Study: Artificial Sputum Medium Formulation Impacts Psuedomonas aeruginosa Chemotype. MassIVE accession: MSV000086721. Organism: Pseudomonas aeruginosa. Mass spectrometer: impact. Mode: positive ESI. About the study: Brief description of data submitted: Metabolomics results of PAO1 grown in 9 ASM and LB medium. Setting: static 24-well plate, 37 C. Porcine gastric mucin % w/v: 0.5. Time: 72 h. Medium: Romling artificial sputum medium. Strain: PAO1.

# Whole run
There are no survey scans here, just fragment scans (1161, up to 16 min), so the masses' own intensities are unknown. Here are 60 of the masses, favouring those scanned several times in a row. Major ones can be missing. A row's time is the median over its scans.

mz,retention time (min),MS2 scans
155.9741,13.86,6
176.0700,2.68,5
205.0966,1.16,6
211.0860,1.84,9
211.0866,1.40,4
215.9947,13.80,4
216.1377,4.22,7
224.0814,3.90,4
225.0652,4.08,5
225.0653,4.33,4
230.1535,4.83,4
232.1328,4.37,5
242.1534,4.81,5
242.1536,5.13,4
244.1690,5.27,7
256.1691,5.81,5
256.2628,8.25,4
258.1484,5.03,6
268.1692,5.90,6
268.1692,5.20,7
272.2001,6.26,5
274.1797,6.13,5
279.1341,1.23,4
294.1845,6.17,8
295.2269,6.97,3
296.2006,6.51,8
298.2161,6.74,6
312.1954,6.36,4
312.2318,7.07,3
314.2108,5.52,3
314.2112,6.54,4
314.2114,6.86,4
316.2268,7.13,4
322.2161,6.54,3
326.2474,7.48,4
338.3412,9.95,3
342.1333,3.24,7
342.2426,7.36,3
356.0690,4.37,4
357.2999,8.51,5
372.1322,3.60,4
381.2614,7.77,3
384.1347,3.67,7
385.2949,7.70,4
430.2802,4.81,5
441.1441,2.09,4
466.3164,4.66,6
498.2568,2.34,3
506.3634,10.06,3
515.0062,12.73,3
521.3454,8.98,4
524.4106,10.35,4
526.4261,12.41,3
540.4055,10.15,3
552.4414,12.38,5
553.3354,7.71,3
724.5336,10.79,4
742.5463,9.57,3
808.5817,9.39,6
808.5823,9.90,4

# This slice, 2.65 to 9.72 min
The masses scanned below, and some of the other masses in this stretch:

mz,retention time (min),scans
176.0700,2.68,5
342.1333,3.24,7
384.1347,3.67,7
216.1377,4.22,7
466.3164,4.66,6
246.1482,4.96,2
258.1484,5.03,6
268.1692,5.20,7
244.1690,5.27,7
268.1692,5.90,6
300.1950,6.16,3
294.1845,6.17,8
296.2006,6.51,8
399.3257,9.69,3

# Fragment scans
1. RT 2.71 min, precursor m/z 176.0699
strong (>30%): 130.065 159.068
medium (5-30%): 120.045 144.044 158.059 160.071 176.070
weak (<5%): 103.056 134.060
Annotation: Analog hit: Quinoline N-oxide | [O-][n+]1cccc2ccccc21 | [M+H]+ | delta +30.0106 | +CH2O. Likely C10H9NO2, observed as [M+H]+. The scaffold is a hypothesis.
Assigned peaks: 158.059 C10H8NO+ (loss of H2O); 159.068 C10H9NO+•; 176.070 C10H10NO2+ precursor

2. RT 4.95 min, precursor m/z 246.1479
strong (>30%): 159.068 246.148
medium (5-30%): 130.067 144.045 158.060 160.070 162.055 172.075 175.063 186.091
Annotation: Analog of HHQ (CCCCCCCc1cc(=O)c2ccccc2[nH]1); mass difference +1.9793, +O -CH2. Ion C15H20NO2+, neutral C15H19NO2. The link is tentative.
Assigned peaks: 158.060 C10H8NO+ (loss of C5H12O); 159.068 C10H9NO+•; 162.055 C9H8NO2+ (loss of C6H12); 172.075 C11H10NO+ (loss of C4H10O); 186.091 C12H12NO+ (loss of C3H8O); 246.148 C15H20NO2+ precursor

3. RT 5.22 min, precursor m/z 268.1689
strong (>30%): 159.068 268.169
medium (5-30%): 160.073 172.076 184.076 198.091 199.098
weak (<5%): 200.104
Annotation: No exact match. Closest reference: 2-(hept-2-en-1-yl)quinolin-4(1H)-one, CCCCC=CCc1cc(=O)c2ccccc2[nH]1 ([M+H]+ 242.1539), shifted by +26.0157 (+C2H2). Formula C18H21NO, [M+H]+. Likely change: C2H2 more (two carbons and a double bond). The formula is firmer than the structure.
Assigned peaks: 159.068 C10H9NO+•; 172.076 C11H10NO+ (loss of C7H12); 184.076 C12H10NO+ (loss of C6H12); 198.091 C13H12NO+ (loss of C5H10); 199.098 C13H13NO+•; 268.169 C18H22NO+ precursor

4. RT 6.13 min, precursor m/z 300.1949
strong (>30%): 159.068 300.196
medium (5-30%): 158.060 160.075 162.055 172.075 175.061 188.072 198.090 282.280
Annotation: Formula only (level 4): ion C19H26NO2+; adduct uncertain.
Assigned peaks: 158.060 C10H8NO+; 159.068 C10H9NO+•; 160.075 C10H10NO+; 162.055 C9H8NO2+; 172.075 C11H10NO+; 198.090 C13H12NO+; 300.196 C19H26NO2+ precursor

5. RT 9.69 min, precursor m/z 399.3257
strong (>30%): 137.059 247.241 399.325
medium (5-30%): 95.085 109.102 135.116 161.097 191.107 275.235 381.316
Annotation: Ion formula C27H43O2+; adduct and structure open. Class: Steroids and steroid derivatives.
Assigned peaks: 95.085 C7H11+; 135.116 C10H15+; 137.059 C8H9O2+; 191.107 C12H15O2+; 247.241 C18H31+; 381.316 C27H41O+ (loss of H2O); 399.325 C27H43O2+ precursor

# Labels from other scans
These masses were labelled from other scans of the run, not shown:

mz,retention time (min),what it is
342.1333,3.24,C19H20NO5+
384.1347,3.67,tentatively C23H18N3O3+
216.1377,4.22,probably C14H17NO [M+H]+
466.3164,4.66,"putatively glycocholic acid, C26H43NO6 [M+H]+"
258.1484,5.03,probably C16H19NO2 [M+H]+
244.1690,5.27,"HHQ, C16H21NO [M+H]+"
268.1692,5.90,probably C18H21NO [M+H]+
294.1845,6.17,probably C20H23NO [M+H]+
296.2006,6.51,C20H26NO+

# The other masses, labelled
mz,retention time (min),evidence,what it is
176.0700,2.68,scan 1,probably C10H9NO2 [M+H]+
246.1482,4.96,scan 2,C15H20NO2+
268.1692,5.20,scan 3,probably C18H21NO [M+H]+
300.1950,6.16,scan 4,C19H26NO2+
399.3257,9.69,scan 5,C27H43O2+